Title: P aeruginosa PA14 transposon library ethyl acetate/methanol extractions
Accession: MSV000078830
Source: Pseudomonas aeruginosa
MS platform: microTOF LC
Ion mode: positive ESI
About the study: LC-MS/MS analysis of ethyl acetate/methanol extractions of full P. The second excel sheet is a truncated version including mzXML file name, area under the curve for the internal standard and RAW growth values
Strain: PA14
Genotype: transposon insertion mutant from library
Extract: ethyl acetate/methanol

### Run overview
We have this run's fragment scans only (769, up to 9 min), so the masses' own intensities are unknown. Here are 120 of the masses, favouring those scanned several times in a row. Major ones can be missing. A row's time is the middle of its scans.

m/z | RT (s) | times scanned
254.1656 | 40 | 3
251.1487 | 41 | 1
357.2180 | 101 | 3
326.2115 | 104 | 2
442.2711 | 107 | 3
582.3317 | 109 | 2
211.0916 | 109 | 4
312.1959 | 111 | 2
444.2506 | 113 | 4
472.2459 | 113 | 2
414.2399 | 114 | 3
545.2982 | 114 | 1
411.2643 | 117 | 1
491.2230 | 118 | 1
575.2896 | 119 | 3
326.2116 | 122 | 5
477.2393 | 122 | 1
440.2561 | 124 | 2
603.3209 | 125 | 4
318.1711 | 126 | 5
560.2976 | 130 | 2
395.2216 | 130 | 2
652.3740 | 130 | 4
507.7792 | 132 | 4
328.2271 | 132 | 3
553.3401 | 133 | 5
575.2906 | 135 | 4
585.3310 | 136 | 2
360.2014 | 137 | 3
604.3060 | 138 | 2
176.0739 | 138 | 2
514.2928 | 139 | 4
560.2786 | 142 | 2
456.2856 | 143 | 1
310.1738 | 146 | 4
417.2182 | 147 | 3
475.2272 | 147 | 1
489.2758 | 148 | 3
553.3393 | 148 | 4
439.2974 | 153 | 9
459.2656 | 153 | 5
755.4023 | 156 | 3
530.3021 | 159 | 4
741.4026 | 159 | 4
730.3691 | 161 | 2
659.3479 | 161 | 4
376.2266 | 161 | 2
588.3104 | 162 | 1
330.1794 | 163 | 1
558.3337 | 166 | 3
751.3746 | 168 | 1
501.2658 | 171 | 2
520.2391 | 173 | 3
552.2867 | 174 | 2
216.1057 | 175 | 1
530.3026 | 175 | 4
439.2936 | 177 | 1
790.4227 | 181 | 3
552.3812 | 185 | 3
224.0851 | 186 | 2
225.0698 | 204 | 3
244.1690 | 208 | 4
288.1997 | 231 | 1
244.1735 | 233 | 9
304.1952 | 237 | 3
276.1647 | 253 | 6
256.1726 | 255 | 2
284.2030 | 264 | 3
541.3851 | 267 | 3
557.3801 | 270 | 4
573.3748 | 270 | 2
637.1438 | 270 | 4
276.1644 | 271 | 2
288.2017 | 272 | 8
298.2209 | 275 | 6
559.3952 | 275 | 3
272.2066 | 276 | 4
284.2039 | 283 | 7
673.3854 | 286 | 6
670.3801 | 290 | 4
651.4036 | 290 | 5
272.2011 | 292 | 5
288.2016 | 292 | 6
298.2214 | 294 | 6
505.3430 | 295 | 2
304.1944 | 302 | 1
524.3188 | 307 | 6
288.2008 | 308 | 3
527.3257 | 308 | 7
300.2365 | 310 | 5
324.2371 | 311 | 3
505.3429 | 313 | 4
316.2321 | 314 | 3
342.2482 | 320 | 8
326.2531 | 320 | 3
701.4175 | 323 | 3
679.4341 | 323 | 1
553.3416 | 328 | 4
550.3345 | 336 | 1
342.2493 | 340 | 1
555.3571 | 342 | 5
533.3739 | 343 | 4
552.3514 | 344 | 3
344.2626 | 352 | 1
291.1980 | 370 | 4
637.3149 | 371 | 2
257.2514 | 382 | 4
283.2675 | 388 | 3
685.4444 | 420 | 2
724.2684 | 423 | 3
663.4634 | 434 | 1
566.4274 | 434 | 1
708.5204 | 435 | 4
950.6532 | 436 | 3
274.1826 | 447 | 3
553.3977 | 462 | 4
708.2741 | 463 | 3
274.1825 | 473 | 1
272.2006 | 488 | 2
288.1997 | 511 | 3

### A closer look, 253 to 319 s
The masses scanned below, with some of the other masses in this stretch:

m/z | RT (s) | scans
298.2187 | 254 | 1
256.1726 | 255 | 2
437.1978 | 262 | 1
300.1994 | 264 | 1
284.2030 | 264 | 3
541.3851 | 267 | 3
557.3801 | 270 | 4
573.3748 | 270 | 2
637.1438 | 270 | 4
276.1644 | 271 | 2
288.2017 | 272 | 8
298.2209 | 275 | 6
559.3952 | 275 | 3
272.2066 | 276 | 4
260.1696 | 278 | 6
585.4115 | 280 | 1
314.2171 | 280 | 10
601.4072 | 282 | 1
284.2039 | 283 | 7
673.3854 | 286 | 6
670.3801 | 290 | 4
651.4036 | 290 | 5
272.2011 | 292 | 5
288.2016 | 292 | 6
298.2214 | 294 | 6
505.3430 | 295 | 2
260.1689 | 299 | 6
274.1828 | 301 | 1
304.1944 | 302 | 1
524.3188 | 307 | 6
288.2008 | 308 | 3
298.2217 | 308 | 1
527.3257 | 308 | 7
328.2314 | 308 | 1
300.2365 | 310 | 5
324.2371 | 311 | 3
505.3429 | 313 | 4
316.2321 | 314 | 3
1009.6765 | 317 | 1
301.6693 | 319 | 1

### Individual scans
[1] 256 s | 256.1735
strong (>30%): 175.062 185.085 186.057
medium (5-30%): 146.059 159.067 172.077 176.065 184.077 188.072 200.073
Best ion formula, uncertain: C17H22NO+. Much of the strong signal is not assigned to this ion.

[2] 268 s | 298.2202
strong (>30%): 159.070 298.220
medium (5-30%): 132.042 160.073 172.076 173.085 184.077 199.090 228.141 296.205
Best ion formula, uncertain: C20H28NO+. A better scan would help confirm this.

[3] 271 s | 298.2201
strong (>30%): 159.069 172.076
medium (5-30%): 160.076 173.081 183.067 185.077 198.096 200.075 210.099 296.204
Likely formula C20H27NO ([M+H]+, ion C20H28NO+). A better scan would help confirm this. Confidence 0.81.

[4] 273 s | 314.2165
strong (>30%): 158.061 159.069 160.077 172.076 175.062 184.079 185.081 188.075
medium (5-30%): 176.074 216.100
Likely formula C20H27NO2 ([M+H]+, ion C20H28NO2+). Confidence 0.73.

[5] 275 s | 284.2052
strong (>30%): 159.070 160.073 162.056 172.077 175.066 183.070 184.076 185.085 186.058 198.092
Reads as calcium adduct ion (CaC15H32O2+). A better scan would help confirm this. Confidence 0.70.

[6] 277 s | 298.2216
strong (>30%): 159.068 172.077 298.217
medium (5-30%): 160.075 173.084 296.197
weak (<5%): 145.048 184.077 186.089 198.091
[M+H]+ of C20H27NO; a weak lead is CCCCCCCCC=CCc1cc(=O)c2ccccc2[nH]1 or something close to it. Confidence 0.52. Likely class: Quinolines and derivatives.

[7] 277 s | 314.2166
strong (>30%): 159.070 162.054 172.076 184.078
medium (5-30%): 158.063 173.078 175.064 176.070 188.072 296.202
Likely formula C20H27NO2 ([M+H]+, ion C20H28NO2+). Confidence 0.74.

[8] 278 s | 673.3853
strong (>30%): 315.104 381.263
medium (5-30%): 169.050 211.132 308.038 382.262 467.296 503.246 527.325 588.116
Precursor loses C6H10O4 to 527.325. Best ion formula, uncertain: C32H58NaO13+. A better scan would help confirm this. Confidence 0.83.
Ranked candidates for C32H58O13 [M+Na]+:
- 0.28 Rha-Rha-C10-C10, CCCCCCCC(CC(=O)O)OC(=O)CC(CCCCCCC)OC1OC(C)C(O)C(O)C1OC1OC(C)C(O)C(O)C1O
- 0.11 CCCCCCCC(CC(=O)O)OC(=O)CC(CCCCCCC)OC1OC(C)C(O)C(OC2OC(C)C(O)C(O)C2O)C1O
- 0.05 CCCCCCCC(CC(=O)O)OC(=O)CC(CCCCCCC)OC1(OC2OC(C)C(O)C(O)C2O)COC(C)C(O)C1O
- 0.04 CCCCCC(C)C(CC(=O)O)OC(=O)CC(OC1OC(C)C(O)C(O)C1OC1OC(C)C(O)C(O)C1O)C(C)CCCCC
- 0.52 none of these

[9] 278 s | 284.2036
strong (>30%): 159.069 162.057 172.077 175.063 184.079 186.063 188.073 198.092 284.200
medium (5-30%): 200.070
Likely formula C19H25NO ([M+H]+, ion C19H26NO+). Much of the strong signal is not assigned to this ion.

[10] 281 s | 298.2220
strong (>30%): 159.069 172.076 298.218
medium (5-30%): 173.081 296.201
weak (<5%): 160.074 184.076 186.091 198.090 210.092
[M+H]+ of C20H27NO; a weak lead is CCCCCCCCC=CCc1cc(=O)c2ccccc2[nH]1 or something close to it. Confidence 0.52. Likely class: Quinolines and derivatives.

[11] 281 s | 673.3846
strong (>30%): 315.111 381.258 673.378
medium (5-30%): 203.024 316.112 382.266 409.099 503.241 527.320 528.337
Precursor loses C6H10O4 to 527.320. [M+Na]+ of C32H58O13; a weak lead is Rha-Rha-C10-C10, CCCCCCCC(CC(=O)O)OC(=O)CC(CCCCCCC)OC1OC(C)C(O)C(O)C1OC1OC(C)C(O)C(O)C1O or something close to it. Confidence 0.59. Likely class: Fatty Acyls. A better scan would help confirm this.

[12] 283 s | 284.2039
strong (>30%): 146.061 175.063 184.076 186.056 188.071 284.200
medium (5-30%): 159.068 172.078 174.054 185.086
Reads as calcium adduct ion (CaC13H30N3O+). Confidence 0.91.

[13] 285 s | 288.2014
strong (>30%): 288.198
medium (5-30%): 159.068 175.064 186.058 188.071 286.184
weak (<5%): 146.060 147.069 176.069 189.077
Reads as calcium adduct ion (CaC17H30N+). Confidence 0.56.

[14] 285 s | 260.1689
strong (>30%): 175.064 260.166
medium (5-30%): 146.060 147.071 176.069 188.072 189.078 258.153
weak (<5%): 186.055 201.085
Likely formula C16H21NO2 ([M+H]+, ion C16H22NO2+). Confidence 0.75.
Ranked candidates for C16H21NO2 [M+H]+:
- 0.24 2-heptyl-3-hydroxy-4(1H)-Quinolone, CCCCCCCc1nc2ccccc2c(O)c1O
- 0.76 none of these

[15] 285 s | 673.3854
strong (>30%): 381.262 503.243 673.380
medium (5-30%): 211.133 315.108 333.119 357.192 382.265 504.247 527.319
[M+Na]+ of C32H58O13; a weak lead is Rha-Rha-C10-C10, CCCCCCCC(CC(=O)O)OC(=O)CC(CCCCCCC)OC1OC(C)C(O)C(O)C1OC1OC(C)C(O)C(O)C1O or something close to it. Confidence 0.63. Likely class: Fatty Acyls.

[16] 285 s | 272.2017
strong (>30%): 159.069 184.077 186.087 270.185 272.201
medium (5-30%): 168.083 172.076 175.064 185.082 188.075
Best ion formula, uncertain: C18H26NO+. A better scan would help confirm this.

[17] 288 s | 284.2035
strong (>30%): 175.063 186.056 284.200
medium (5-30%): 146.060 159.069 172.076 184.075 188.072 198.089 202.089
Reads as calcium adduct ion (CaC13H30N3O+). Confidence 0.91.

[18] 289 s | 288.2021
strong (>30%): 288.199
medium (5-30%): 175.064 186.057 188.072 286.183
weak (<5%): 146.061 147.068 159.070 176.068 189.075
Reads as magnesium adduct ion (MgC14H29N2ONa+). Confidence 0.58.

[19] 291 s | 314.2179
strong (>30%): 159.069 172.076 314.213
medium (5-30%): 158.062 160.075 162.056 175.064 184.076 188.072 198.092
Reads as calcium adduct ion (CaC17H33NNa+). Confidence 0.66.

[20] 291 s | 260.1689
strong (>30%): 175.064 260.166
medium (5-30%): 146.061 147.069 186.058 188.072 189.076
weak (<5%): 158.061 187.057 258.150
Likely formula C16H21NO2 ([M+H]+, ion C16H22NO2+). Confidence 0.74.
Ranked candidates for C16H21NO2 [M+H]+:
- 0.24 2-heptyl-3-hydroxy-4(1H)-Quinolone, CCCCCCCc1nc2ccccc2c(O)c1O
- 0.76 none of these

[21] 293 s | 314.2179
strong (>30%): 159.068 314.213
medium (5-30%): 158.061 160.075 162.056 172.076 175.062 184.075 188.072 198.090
Reads as calcium adduct ion (CaC17H33NNa+). Confidence 0.66.

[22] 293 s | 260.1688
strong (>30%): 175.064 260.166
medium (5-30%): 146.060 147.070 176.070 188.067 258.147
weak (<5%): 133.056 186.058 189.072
Likely formula C16H21NO2 ([M+H]+, ion C16H22NO2+). Confidence 0.77.
Ranked candidates for C16H21NO2 [M+H]+:
- 0.25 2-heptyl-3-hydroxy-4(1H)-Quinolone, CCCCCCCc1nc2ccccc2c(O)c1O
- 0.75 none of these

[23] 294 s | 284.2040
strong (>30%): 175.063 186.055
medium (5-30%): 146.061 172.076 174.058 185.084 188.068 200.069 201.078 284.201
Best ion formula, uncertain: C19H26NO+. A better scan would help confirm this. Much of the strong signal is not assigned to this ion.

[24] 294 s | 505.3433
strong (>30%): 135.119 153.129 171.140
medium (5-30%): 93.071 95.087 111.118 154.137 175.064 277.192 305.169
[M+H]+ of C26H48O9; probably Rha-C10-C10, CCCCCCCC(CC(=O)O)OC(=O)CC(CCCCCCC)OC1OC(C)C(O)C(O)C1O or a near isomer. Much of the strong signal is not assigned to this ion.

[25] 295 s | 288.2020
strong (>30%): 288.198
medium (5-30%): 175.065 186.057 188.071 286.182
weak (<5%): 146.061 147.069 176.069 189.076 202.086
Reads as calcium adduct ion (CaC17H30N+). Confidence 0.56.

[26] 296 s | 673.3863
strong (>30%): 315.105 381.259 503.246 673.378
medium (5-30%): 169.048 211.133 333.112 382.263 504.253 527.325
Precursor loses C6H10O4 to 527.325. [M+Na]+ of C32H58O13; a weak lead is Rha-Rha-C10-C10, CCCCCCCC(CC(=O)O)OC(=O)CC(CCCCCCC)OC1OC(C)C(O)C(O)C1OC1OC(C)C(O)C(O)C1O or something close to it. Confidence 0.63. Likely class: Fatty Acyls.

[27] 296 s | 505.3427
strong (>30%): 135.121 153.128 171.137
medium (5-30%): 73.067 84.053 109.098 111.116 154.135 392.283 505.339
[M+H]+ of C26H48O9; probably Rha-C10-C10, CCCCCCCC(CC(=O)O)OC(=O)CC(CCCCCCC)OC1OC(C)C(O)C(O)C1O or a near isomer. Confidence 0.78.

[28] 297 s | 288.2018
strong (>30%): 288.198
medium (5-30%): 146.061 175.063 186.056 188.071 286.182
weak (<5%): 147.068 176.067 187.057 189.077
Reads as calcium adduct ion (CaC17H30N+). Confidence 0.56.

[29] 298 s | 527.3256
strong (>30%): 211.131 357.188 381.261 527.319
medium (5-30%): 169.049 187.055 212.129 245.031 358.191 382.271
[M+Na]+ of C26H48O9; probably Rha-C10-C10, CCCCCCCC(CC(=O)O)OC(=O)CC(CCCCCCC)OC1OC(C)C(O)C(O)C1O or a near isomer. Confidence 0.77. Likely class: Fatty Acyls.

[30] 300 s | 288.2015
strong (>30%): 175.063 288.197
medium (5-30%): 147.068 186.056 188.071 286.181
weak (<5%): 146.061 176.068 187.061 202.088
Reads as calcium adduct ion (CaC17H30N+). Confidence 0.56.

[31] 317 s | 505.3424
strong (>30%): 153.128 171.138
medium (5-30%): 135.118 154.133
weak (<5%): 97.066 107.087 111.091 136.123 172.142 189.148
This mass peaks at the same time as that of scan 29, and together they fit one molecule, C26H48O9, as [M+Na]+ there and [M+H]+ here. [M+H]+ of C26H48O9; probably Rha-C10-C10, CCCCCCCC(CC(=O)O)OC(=O)CC(CCCCCCC)OC1OC(C)C(O)C(O)C1O or a near isomer. Confidence 0.80. Likely class: Fatty Acyls.

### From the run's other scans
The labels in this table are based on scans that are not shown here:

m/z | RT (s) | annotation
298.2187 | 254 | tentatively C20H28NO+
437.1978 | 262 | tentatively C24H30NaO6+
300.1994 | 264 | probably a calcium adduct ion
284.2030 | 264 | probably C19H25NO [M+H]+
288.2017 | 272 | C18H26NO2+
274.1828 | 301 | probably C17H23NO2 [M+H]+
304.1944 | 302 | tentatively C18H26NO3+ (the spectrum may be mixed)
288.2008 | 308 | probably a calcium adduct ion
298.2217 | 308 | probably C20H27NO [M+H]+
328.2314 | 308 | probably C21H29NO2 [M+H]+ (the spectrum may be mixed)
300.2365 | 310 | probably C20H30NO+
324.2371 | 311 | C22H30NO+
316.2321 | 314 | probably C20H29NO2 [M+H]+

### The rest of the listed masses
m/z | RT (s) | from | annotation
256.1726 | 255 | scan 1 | tentatively C17H22NO+ (the spectrum may be mixed)
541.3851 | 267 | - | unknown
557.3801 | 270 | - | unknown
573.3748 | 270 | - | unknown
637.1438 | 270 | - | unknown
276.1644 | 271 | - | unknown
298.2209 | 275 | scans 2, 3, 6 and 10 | tentatively CCCCCCCCC=CCc1cc(=O)c2ccccc2[nH]1 or an isomer, C20H27NO [M+H]+
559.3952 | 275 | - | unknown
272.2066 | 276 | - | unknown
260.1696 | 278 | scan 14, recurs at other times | probably C16H21NO2 [M+H]+ (perhaps background, or a peak's tail)
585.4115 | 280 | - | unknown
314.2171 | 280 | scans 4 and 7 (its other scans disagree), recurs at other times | probably C20H27NO2 [M+H]+ (perhaps background, or a peak's tail)
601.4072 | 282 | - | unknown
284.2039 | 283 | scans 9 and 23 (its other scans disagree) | probably C19H25NO [M+H]+ (the spectrum may be mixed)
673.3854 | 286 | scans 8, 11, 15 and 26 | tentatively Rha-Rha-C10-C10 or an isomer, C32H58O13 [M+Na]+
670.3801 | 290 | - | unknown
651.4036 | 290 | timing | probably [M+H]+ of the molecule that gives 673.3854 (tentatively Rha-Rha-C10-C10 or an isomer)
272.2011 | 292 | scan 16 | tentatively C18H26NO+
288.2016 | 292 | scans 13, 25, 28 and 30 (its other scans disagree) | probably a calcium adduct ion
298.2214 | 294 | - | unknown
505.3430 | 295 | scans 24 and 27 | likely Rha-C10-C10 or an isomer, C26H48O9 [M+H]+ (the spectrum may be mixed)
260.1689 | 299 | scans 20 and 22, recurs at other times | probably C16H21NO2 [M+H]+ (perhaps background, or a peak's tail)
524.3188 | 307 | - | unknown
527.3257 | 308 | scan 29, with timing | probably [M+Na]+ of the molecule that gives 505.3429 (likely Rha-C10-C10 or an isomer)
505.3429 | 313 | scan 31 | likely Rha-C10-C10 or an isomer, C26H48O9 [M+H]+
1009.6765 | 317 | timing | probably [2M+H]+ of the molecule that gives 505.3429 (likely Rha-C10-C10 or an isomer)
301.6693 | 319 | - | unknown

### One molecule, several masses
- At 286 s, 2 masses probably come from one molecule, tentatively Rha-Rha-C10-C10 or an isomer (C32H58O13): 673.3854 [M+Na]+ and 651.4036 [M+H]+.
- At 313 s, 3 masses probably come from one molecule, likely Rha-C10-C10 or an isomer (C26H48O9): 505.3429 [M+H]+, 527.3257 [M+Na]+ and 1009.6765 [2M+H]+.